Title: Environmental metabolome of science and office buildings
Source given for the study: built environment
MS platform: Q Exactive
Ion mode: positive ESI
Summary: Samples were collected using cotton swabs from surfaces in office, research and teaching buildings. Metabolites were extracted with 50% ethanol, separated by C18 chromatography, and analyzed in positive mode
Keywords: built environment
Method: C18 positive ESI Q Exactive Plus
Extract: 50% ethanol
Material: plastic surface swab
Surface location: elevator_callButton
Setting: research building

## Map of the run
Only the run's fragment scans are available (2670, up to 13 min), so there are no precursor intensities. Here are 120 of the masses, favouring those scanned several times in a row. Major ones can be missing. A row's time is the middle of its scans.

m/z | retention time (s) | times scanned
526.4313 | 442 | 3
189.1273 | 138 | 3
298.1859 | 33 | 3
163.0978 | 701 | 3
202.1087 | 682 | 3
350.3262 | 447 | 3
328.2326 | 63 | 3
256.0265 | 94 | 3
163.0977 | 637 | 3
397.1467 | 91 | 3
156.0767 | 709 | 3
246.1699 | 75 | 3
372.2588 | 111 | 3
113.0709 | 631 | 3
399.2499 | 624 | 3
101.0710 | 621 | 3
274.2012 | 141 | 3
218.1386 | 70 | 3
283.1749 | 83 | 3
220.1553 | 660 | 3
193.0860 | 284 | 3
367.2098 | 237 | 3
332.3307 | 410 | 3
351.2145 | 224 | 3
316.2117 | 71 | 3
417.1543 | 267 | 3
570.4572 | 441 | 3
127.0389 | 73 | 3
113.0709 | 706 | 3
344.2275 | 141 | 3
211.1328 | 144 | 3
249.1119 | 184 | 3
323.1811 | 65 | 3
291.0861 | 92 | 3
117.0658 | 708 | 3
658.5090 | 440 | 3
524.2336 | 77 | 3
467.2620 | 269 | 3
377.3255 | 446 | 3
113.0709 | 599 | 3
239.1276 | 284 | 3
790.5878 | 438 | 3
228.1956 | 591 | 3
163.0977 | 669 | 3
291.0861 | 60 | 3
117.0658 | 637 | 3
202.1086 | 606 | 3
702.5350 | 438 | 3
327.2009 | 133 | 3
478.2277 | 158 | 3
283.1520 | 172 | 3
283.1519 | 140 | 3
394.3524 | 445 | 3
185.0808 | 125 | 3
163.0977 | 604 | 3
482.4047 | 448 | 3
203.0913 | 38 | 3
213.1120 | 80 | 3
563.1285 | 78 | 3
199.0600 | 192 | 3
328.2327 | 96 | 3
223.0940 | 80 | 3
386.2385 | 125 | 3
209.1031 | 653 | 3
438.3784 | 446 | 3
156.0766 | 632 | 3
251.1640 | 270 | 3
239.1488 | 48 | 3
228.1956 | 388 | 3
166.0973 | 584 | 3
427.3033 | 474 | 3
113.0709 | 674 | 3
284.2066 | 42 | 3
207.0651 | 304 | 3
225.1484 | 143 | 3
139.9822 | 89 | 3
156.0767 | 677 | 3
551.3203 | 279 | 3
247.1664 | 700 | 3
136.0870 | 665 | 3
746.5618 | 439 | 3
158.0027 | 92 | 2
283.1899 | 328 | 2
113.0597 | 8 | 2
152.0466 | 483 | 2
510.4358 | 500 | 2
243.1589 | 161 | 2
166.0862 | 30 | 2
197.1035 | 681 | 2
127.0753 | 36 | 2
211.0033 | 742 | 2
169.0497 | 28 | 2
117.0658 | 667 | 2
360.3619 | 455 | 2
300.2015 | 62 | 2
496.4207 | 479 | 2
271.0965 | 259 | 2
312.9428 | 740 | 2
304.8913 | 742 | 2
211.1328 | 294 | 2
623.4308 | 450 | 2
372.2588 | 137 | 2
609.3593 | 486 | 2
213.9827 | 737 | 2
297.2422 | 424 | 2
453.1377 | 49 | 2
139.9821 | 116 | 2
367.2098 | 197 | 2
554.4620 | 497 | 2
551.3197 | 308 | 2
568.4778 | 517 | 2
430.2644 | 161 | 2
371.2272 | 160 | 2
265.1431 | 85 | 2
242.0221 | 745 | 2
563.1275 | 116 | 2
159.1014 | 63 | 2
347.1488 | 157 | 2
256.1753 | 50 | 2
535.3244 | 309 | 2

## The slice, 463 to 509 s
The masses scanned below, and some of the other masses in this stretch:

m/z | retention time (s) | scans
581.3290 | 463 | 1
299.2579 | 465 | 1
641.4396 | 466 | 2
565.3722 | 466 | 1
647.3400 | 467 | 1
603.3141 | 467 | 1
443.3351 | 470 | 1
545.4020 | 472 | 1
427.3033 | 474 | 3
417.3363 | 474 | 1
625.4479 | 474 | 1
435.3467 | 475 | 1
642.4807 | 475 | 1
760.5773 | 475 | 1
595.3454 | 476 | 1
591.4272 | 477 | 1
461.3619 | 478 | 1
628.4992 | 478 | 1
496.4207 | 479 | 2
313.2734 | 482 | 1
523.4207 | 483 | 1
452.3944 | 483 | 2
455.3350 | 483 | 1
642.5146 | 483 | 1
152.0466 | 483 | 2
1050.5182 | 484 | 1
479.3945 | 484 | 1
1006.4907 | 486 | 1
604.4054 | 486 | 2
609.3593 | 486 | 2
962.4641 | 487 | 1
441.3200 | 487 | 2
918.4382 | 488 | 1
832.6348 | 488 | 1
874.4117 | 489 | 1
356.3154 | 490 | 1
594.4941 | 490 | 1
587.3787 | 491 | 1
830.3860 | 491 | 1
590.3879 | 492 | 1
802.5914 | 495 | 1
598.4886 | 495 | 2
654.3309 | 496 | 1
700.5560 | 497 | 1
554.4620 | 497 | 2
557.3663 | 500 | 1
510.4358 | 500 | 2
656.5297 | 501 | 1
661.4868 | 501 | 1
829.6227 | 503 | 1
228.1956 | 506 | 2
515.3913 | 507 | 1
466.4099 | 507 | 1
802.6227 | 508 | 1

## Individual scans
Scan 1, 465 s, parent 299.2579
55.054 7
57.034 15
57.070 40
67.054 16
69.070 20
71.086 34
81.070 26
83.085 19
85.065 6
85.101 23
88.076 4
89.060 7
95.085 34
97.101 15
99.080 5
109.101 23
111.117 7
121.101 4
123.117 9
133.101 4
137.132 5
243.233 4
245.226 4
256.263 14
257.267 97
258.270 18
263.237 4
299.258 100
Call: Ion formula C18H35O3+; adduct and structure open.
Possible structures (probability): FA 18:1+1O, CCCCCCCCC1OC1CCCCCCCC(=O)O as [M+H]+, p=11%; 6,7-dihydroxyoctadecanoic acid, CCCCCCCCCCCC(O)C(O)CCCCC(=O)O as [M+H-H2O]+, p=4%; 2,12-dihydroxyoctadecanoic acid, CCCCCCC(O)CCCCCCCCCC(O)C(=O)O as [M+H-H2O]+, p=4%; none of these, p=81%
Fragment ions: 299.258: C18H35O3+ (precursor); 245.226: C18H29+ loss of 3 H2O; 243.233: C15H31O2+ loss of C3H4O; 137.132: C10H17+ loss of C8H18O3; 133.101: C10H13+; 123.117: C9H15+ loss of C9H20O3; 121.101: C9H13+; 111.117: C8H15+ loss of C10H20O3; 109.101: C8H13+ loss of C10H22O3; 99.080: C6H11O+; 97.101: C7H13+; 95.085: C7H11+; 85.101: C6H13+; 85.065: C5H9O+; 83.085: C6H11+; 81.070: C6H9+; 71.086: C5H11+; 69.070: C5H9+; 67.054: C5H7+; 57.070: C4H9+; 57.034: C3H5O+; 55.054: C4H7+

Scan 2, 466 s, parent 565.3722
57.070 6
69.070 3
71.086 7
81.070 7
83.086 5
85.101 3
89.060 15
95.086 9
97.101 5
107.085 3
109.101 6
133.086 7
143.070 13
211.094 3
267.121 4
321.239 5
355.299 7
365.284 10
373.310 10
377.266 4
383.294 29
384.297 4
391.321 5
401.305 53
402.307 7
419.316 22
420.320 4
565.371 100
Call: Ion formula probably C30H54NaO8+. Another ion of the same compound would help confirm this.

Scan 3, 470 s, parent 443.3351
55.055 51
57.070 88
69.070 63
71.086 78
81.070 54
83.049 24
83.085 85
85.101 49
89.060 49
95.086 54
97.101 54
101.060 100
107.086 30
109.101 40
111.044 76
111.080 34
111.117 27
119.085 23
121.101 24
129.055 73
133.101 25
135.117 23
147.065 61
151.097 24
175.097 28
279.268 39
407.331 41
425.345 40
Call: Ion formula probably C23H48NaO6+. Another ion of the same compound would help confirm this.
Fragment ions: 175.097: C8H15O4+; 151.097: C6H15O4+; 147.065: C6H11O4+; 135.117: C10H15+; 133.101: C10H13+; 129.055: C6H9O3+; 121.101: C9H13+; 119.085: C9H11+; 111.117: C8H15+; 111.080: C7H11O+; 111.044: C6H7O2+; 109.101: C8H13+; 107.086: C8H11+; 101.060: C5H9O2+; 97.101: C7H13+; 95.086: C7H11+; 85.101: C6H13+; 83.085: C6H11+; 83.049: C5H7O+; 81.070: C6H9+; 71.086: C5H11+; 69.070: C5H9+; 57.070: C4H9+; 55.055: C4H7+

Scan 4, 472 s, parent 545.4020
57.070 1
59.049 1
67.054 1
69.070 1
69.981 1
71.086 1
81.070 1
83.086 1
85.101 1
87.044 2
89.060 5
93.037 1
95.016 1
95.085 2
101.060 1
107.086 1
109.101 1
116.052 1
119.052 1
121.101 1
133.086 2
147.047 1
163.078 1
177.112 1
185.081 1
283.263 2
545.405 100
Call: C28H58NaO8+; most likely C28H58O8 as [M+Na]+. No structure assigned. Another ion of the same compound would help confirm this.
Fragment ions: 545.405: C28H58NaO8+ (precursor); 283.263: C18H35O2+; 185.081: C9H13O4+; 121.101: C9H13+; 109.101: C8H13+; 107.086: C8H11+; 101.060: C5H9O2+; 95.085: C7H11+; 87.044: C4H7O2+; 85.101: C6H13+; 83.086: C6H11+; 81.070: C6H9+; 71.086: C5H11+; 69.070: C5H9+; 67.054: C5H7+; 59.049: C3H7O+; 57.070: C4H9+

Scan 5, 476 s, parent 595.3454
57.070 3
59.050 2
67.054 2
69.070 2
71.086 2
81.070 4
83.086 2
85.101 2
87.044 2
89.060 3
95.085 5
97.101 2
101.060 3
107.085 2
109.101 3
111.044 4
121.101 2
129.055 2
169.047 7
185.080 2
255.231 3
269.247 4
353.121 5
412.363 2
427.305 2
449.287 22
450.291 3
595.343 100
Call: Ion formula probably C30H52NaO10+.
Fragment ions: 595.343: C30H52NaO10+ (precursor); 449.287: C24H42NaO6+ loss of C6H10O4; 427.305: C24H43O6+ loss of C6H9NaO4; 353.121: C15H22NaO8+; 269.247: C17H33O2+; 255.231: C16H31O2+; 185.080: C9H13O4+; 169.047: C6H10NaO4+; 129.055: C6H9O3+; 121.101: C9H13+; 111.044: C6H7O2+; 109.101: C8H13+; 107.085: C8H11+; 101.060: C5H9O2+; 97.101: C7H13+; 95.085: C7H11+; 89.060: C4H9O2+; 87.044: C4H7O2+; 85.101: C6H13+; 83.086: C6H11+; 81.070: C6H9+; 71.086: C5H11+; 69.070: C5H9+; 67.054: C5H7+; 59.050: C3H7O+; 57.070: C4H9+

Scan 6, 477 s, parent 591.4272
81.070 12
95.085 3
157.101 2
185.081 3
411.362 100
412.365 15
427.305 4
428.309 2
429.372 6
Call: Tentatively CCC(CCC(C)C1CCC2C3C(=O)C=C4CC(OC5OC(CO)C(O)C(O)C5O)CCC4(C)C3CCC12C)C(C)C or a related isomer (C35H58O7, [M+H]+).
Fragment ions: 429.372: C29H49O2+ loss of C6H10O5; 427.305: C24H43O6+ loss of C11H16O; 411.362: C29H47O+ loss of C6H12O6; 81.070: C6H9+

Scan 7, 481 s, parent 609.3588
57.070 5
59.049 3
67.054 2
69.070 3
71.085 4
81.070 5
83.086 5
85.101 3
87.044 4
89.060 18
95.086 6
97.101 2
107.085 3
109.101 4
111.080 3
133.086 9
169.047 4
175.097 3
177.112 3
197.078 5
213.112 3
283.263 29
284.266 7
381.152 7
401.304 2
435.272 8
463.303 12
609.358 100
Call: Fragments with one fitting formula: 133.086 C6H13O3+, 111.080 C7H11O+, 109.101 C8H13+, 107.085 C8H11+, 97.101 C7H13+, 95.086 C7H11+, 89.060 C4H9O2+, 87.044 C4H7O2+, 85.101 C6H13+, 83.086 C6H11+, 81.070 C6H9+, 71.085 C5H11+, 69.070 C5H9+, 67.054 C5H7+, 59.049 C3H7O+, 57.070 C4H9+. Possible markers: 133.086 (polyethylene glycol unit), 89.060 (polyethylene glycol unit). Candidate ion formulas, none certain: C31H54NaO10+, score 0.10.

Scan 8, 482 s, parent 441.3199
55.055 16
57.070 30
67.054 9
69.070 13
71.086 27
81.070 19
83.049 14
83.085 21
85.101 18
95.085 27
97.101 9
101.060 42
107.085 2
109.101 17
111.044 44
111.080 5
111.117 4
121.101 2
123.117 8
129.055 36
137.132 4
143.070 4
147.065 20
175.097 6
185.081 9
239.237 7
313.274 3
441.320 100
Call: Ion formula probably C25H45O6+.
Fragment ions: 441.320: C25H45O6+ (precursor); 313.274: C19H37O3+ loss of C6H8O3; 239.237: C16H31O+; 185.081: C9H13O4+; 175.097: C8H15O4+; 147.065: C6H11O4+; 143.070: C7H11O3+; 137.132: C10H17+; 129.055: C6H9O3+; 123.117: C9H15+; 121.101: C9H13+; 111.117: C8H15+; 111.080: C7H11O+; 111.044: C6H7O2+; 109.101: C8H13+; 107.085: C8H11+; 101.060: C5H9O2+; 97.101: C7H13+; 95.085: C7H11+; 85.101: C6H13+; 83.085: C6H11+; 83.049: C5H7O+; 81.070: C6H9+; 71.086: C5H11+; 69.070: C5H9+; 67.054: C5H7+; 57.070: C4H9+; 55.055: C4H7+

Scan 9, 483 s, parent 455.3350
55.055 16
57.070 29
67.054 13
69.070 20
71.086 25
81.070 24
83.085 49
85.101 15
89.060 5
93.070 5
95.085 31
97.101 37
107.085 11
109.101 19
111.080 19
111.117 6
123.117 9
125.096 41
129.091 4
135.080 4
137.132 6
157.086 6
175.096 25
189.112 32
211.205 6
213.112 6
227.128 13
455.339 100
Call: Fragments with one fitting formula: 157.086 C8H13O3+, 137.132 C10H17+, 135.080 C9H11O+, 129.091 C7H13O2+, 125.096 C8H13O+, 123.117 C9H15+, 111.117 C8H15+, 111.080 C7H11O+, 109.101 C8H13+, 107.085 C8H11+, 97.101 C7H13+, 95.085 C7H11+, 93.070 C7H9+, 89.060 C4H9O2+, 85.101 C6H13+, 83.085 C6H11+, 81.070 C6H9+, 71.086 C5H11+, 69.070 C5H9+, 67.054 C5H7+, 57.070 C4H9+, 55.055 C4H7+. Candidate ion formulas, none certain: C26H47O6+, score 0.49. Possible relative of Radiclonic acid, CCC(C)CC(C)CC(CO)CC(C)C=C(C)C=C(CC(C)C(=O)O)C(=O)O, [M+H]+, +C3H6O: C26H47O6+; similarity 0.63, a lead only.

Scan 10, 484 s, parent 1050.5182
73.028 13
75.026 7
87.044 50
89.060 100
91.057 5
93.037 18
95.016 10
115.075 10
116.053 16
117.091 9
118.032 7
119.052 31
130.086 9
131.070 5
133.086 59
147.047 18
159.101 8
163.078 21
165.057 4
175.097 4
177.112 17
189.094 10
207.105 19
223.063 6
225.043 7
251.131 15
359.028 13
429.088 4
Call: Fragments with one fitting formula: 159.101 C8H15O3+, 133.086 C6H13O3+, 130.086 C6H12NO2+, 117.091 C6H13O2+, 115.075 C6H11O2+, 89.060 C4H9O2+, 87.044 C4H7O2+, 73.028 C3H5O2+. Possible markers: 133.086 (polyethylene glycol unit), 89.060 (polyethylene glycol unit).

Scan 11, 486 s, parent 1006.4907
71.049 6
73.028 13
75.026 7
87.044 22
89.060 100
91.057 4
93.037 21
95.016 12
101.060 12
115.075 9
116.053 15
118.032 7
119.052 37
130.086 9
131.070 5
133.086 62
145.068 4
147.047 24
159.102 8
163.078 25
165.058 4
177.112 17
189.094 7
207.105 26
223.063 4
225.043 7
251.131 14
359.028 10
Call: Fragments with one fitting formula: 159.102 C8H15O3+, 133.086 C6H13O3+, 131.070 C6H11O3+, 130.086 C6H12NO2+, 115.075 C6H11O2+, 101.060 C5H9O2+, 89.060 C4H9O2+, 87.044 C4H7O2+, 73.028 C3H5O2+, 71.049 C4H7O+. Possible markers: 133.086 (polyethylene glycol unit), 89.060 (polyethylene glycol unit).

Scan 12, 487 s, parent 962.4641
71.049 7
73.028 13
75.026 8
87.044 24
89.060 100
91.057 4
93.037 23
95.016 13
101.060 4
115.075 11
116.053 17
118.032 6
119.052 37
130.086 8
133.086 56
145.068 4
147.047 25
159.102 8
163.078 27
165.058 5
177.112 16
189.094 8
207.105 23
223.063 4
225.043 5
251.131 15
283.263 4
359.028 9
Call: Fragments with one fitting formula: 159.102 C8H15O3+, 133.086 C6H13O3+, 130.086 C6H12NO2+, 115.075 C6H11O2+, 89.060 C4H9O2+, 87.044 C4H7O2+, 73.028 C3H5O2+, 71.049 C4H7O+. Possible markers: 133.086 (polyethylene glycol unit), 89.060 (polyethylene glycol unit).

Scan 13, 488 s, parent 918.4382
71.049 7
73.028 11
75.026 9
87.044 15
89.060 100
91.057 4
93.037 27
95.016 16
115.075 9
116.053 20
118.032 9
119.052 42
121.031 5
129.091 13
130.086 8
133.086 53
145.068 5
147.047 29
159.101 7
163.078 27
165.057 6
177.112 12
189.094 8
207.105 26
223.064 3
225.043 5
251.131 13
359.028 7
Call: Fragments with one fitting formula: 159.101 C8H15O3+, 133.086 C6H13O3+, 130.086 C6H12NO2+, 129.091 C7H13O2+, 115.075 C6H11O2+, 89.060 C4H9O2+, 87.044 C4H7O2+, 73.028 C3H5O2+, 71.049 C4H7O+. Possible markers: 133.086 (polyethylene glycol unit), 89.060 (polyethylene glycol unit).

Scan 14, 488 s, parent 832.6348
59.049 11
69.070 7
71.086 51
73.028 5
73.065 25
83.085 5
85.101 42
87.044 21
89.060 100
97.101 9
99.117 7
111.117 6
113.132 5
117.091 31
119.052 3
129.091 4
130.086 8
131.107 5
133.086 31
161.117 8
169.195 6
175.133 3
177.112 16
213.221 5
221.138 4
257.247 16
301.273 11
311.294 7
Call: Tentatively CCCCCCCCCCCCCCCCOCCOCCOCCOCCOCCOCCOCCOCCOCCOCCOCCOCCOCCO or a related isomer (C42H86O14, [M+NH4]+).
Fragment ions: 311.294: C20H39O2+; 301.273: C18H37O3+; 257.247: C16H33O2+; 213.221: C14H29O+; 177.112: C8H17O4+; 169.195: C12H25+; 161.117: C8H17O3+; 133.086: C6H13O3+; 131.107: C7H15O2+; 117.091: C6H13O2+; 113.132: C8H17+; 111.117: C8H15+; 99.117: C7H15+; 97.101: C7H13+; 89.060: C4H9O2+; 87.044: C4H7O2+; 85.101: C6H13+; 83.085: C6H11+; 73.065: C4H9O+; 73.028: C3H5O2+; 71.086: C5H11+; 69.070: C5H9+; 59.049: C3H7O+

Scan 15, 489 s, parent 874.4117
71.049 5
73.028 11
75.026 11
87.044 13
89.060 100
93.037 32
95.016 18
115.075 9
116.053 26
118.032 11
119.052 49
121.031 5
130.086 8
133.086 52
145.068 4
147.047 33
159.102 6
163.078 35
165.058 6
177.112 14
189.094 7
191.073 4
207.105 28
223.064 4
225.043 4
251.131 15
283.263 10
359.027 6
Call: Fragments with one fitting formula: 159.102 C8H15O3+, 133.086 C6H13O3+, 130.086 C6H12NO2+, 115.075 C6H11O2+, 89.060 C4H9O2+, 87.044 C4H7O2+, 73.028 C3H5O2+, 71.049 C4H7O+. Possible markers: 133.086 (polyethylene glycol unit), 89.060 (polyethylene glycol unit).

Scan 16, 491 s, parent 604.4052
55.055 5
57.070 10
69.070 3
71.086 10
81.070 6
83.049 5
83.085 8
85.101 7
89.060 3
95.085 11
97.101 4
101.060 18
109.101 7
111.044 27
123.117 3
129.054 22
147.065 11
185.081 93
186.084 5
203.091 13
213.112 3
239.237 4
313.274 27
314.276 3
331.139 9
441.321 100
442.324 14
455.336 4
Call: Ion formula probably C31H58NO10+.
Fragment ions: 455.336: C26H47O6+ loss of C5H11NO4; 441.321: C25H45O6+ loss of C6H13NO4; 331.139: C15H23O8+; 313.274: C19H37O3+; 203.091: C9H15O5+; 185.081: C9H13O4+; 147.065: C6H11O4+; 129.054: C6H9O3+; 111.044: C6H7O2+; 109.101: C8H13+; 101.060: C5H9O2+; 95.085: C7H11+; 85.101: C6H13+; 83.085: C6H11+; 83.049: C5H7O+; 81.070: C6H9+; 71.086: C5H11+; 57.070: C4H9+; 55.055: C4H7+

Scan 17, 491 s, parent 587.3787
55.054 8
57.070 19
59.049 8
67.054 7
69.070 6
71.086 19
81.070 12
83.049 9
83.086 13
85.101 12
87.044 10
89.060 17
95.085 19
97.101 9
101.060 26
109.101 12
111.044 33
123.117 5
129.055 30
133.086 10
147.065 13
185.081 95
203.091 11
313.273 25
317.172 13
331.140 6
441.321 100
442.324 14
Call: Ion formula probably C31H55O10+.
Fragment ions: 441.321: C25H45O6+ loss of C6H10O4; 331.140: C15H23O8+; 313.273: C19H37O3+; 203.091: C9H15O5+; 185.081: C9H13O4+; 147.065: C6H11O4+; 133.086: C6H13O3+; 129.055: C6H9O3+; 123.117: C9H15+; 111.044: C6H7O2+; 109.101: C8H13+; 101.060: C5H9O2+; 97.101: C7H13+; 95.085: C7H11+; 89.060: C4H9O2+; 87.044: C4H7O2+; 85.101: C6H13+; 83.086: C6H11+; 83.049: C5H7O+; 81.070: C6H9+; 71.086: C5H11+; 69.070: C5H9+; 67.054: C5H7+; 59.049: C3H7O+; 57.070: C4H9+; 55.054: C4H7+

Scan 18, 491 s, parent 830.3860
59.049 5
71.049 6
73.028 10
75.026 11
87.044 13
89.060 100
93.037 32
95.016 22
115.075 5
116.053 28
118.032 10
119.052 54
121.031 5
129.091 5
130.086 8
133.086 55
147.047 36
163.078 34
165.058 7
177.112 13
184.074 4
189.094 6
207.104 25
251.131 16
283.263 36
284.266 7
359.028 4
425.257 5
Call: Fragments with one fitting formula: 133.086 C6H13O3+, 130.086 C6H12NO2+, 115.075 C6H11O2+, 89.060 C4H9O2+, 87.044 C4H7O2+, 73.028 C3H5O2+, 71.049 C4H7O+. Possible markers: 133.086 (polyethylene glycol unit), 89.060 (polyethylene glycol unit).

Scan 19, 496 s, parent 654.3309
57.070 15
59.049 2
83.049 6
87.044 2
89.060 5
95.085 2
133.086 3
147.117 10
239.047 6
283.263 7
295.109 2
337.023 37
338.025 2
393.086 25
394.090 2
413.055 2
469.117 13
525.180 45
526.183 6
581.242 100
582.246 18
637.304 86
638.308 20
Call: [M+NH4]+ of C33H50O8P2; best candidate, uncertain: CC(C)(C)c1ccc(OP2(=O)OCC3(CO2)COP(=O)(Oc2ccc(C(C)(C)C)cc2C(C)(C)C)OC3)c(C(C)(C)C)c1. Likely class: Organic phosphoric acids and derivatives.
Possible structures for C33H50O8P2 [M+NH4]+ (probability): CC(C)(C)c1ccc(OP2(=O)OCC3(CO2)COP(=O)(Oc2ccc(C(C)(C)C)cc2C(C)(C)C)OC3)c(C(C)(C)C)c1, p=64%; none of these, p=36%
Fragment ions: 637.304: C33H51O8P2+ loss of NH3; 581.242: C29H43O8P2+ loss of C4H11N; 525.180: C25H35O8P2+ loss of C8H19N; 469.117: C21H27O8P2+ loss of C12H27N; 393.086: C15H23O8P2+; 337.023: C11H15O8P2+; 283.263: C18H35O2+; 239.047: C11H12O4P+; 147.117: C11H15+; 83.049: C5H7O+; 57.070: C4H9+

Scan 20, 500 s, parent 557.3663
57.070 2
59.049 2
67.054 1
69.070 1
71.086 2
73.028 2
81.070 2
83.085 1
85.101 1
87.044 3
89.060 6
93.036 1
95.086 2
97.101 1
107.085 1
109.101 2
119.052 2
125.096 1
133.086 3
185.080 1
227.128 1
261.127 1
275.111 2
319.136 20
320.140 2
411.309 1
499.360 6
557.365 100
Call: Tentatively CCCCCCCCCCCCCCCC(=O)OCCOCCOCCOCCOCCOCC(=O)O or a related isomer (C28H54O9, [M+Na]+). This scan alone may not settle the call.
Fragment ions: 557.365: C28H54NaO9+ (precursor); 499.360: C26H52NaO7+ loss of C2H2O2; 411.309: C24H43O5+; 319.136: C12H24NaO8+; 275.111: C10H20NaO7+; 227.128: C12H19O4+; 185.080: C9H13O4+; 133.086: C6H13O3+; 125.096: C8H13O+; 109.101: C8H13+; 107.085: C8H11+; 97.101: C7H13+; 95.086: C7H11+; 89.060: C4H9O2+; 87.044: C4H7O2+; 85.101: C6H13+; 83.085: C6H11+; 81.070: C6H9+; 73.028: C3H5O2+; 71.086: C5H11+; 69.070: C5H9+; 67.054: C5H7+; 59.049: C3H7O+; 57.070: C4H9+

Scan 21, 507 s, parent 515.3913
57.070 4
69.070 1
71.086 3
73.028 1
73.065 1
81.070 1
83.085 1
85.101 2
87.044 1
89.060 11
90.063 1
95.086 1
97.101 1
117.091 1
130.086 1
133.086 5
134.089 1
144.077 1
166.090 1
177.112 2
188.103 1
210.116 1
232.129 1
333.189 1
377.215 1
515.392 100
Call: Tentatively CCCCCCCCCCCCCCCOCCOCCOCCOCCOCCOCCO or a related isomer (C27H56O7, [M+Na]+). Likely class: Organooxygen compounds. Another ion of the same compound would help confirm this.
Fragment ions: 515.392: C27H56NaO7+ (precursor); 333.189: C14H30NaO7+ loss of C13H26; 117.091: C6H13O2+; 97.101: C7H13+; 95.086: C7H11+; 87.044: C4H7O2+; 85.101: C6H13+; 83.085: C6H11+; 81.070: C6H9+; 73.065: C4H9O+; 73.028: C3H5O2+; 71.086: C5H11+; 69.070: C5H9+; 57.070: C4H9+

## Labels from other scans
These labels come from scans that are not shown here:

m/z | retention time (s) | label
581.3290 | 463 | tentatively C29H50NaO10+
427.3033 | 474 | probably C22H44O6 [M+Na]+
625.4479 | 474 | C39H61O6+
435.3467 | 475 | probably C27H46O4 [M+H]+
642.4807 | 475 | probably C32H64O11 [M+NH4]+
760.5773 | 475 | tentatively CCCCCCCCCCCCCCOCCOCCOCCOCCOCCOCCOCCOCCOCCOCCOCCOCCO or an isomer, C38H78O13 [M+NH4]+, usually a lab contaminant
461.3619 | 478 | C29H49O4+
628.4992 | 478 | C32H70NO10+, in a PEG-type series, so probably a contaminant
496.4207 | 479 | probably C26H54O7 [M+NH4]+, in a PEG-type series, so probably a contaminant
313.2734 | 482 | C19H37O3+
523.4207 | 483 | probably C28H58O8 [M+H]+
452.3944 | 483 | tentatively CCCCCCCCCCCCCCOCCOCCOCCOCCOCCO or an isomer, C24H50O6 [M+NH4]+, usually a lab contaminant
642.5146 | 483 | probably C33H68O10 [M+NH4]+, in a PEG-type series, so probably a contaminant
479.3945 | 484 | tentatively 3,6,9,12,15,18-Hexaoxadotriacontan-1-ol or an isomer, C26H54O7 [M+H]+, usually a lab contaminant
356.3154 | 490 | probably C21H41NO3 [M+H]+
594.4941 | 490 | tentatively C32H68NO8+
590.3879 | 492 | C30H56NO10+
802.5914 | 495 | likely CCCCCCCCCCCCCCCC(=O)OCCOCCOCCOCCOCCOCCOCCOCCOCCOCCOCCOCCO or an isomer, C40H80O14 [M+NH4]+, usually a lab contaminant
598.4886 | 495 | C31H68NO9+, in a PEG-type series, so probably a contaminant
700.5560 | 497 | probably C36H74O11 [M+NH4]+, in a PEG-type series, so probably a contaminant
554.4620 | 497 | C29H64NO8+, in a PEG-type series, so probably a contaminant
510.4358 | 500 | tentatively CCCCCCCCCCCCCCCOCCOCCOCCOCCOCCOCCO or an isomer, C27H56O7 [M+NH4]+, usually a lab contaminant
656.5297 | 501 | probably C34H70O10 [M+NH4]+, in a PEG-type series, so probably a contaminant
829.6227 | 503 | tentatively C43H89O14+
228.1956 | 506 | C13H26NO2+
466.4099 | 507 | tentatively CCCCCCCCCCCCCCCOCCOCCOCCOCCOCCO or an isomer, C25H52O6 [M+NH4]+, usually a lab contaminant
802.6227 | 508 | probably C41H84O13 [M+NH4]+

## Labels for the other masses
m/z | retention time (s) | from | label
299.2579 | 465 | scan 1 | C18H35O3+
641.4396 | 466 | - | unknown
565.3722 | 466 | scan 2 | tentatively C30H54NaO8+
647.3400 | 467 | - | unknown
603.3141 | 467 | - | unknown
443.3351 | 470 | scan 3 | tentatively C23H48NaO6+
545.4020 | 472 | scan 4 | probably C28H58O8 [M+Na]+
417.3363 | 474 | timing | probably [M+H-H2O]+ of the molecule that gives 435.3467 (C27H46O4)
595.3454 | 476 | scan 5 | tentatively C30H52NaO10+
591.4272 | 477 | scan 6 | tentatively CCC(CCC(C)C1CCC2C3C(=O)C=C4CC(OC5OC(CO)C(O)C(O)C5O)CCC4(C)C3CCC12C)C(C)C or an isomer, C35H58O7 [M+H]+
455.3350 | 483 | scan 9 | unknown
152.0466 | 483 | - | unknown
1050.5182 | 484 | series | probably a PEG-type polymer or detergent, one of a series with steps of C2H4O
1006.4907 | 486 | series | probably a PEG-type polymer or detergent, one of a series with steps of C2H4O
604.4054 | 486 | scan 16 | tentatively C31H58NO10+
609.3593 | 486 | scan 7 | unknown
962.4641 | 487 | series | probably a PEG-type polymer or detergent, one of a series with steps of C2H4O
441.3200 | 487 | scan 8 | tentatively C25H45O6+
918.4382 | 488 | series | probably a PEG-type polymer or detergent, one of a series with steps of C2H4O
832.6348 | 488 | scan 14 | tentatively CCCCCCCCCCCCCCCCOCCOCCOCCOCCOCCOCCOCCOCCOCCOCCOCCOCCOCCO or an isomer, C42H86O14 [M+NH4]+, usually a lab contaminant
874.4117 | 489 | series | probably a PEG-type polymer or detergent, one of a series with steps of C2H4O
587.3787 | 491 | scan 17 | tentatively C31H55O10+
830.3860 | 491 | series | probably a PEG-type polymer or detergent, one of a series with steps of C2H4O
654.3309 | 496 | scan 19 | tentatively CC(C)(C)c1ccc(OP2(=O)OCC3(CO2)COP(=O)(Oc2ccc(C(C)(C)C)cc2C(C)(C)C)OC3)c(C(C)(C)C)c1, C33H50O8P2 [M+NH4]+, usually a lab contaminant
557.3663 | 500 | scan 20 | tentatively CCCCCCCCCCCCCCCC(=O)OCCOCCOCCOCCOCCOCC(=O)O or an isomer, C28H54O9 [M+Na]+, usually a lab contaminant
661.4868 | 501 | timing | probably [M+Na]+ of the molecule that gives 656.5297 (C34H70O10), in a PEG-type series, so probably a contaminant
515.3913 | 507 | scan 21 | tentatively CCCCCCCCCCCCCCCOCCOCCOCCOCCOCCOCCO or an isomer, C27H56O7 [M+Na]+, usually a lab contaminant

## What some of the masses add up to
- At 475 s, 2 masses probably come from one molecule, C27H46O4: 435.3467 [M+H]+ and 417.3363 [M+H-H2O]+.
- At 501 s, 2 masses probably come from one molecule, C34H70O10, in a PEG-type series, so probably a contaminant: 656.5297 [M+NH4]+ and 661.4868 [M+Na]+.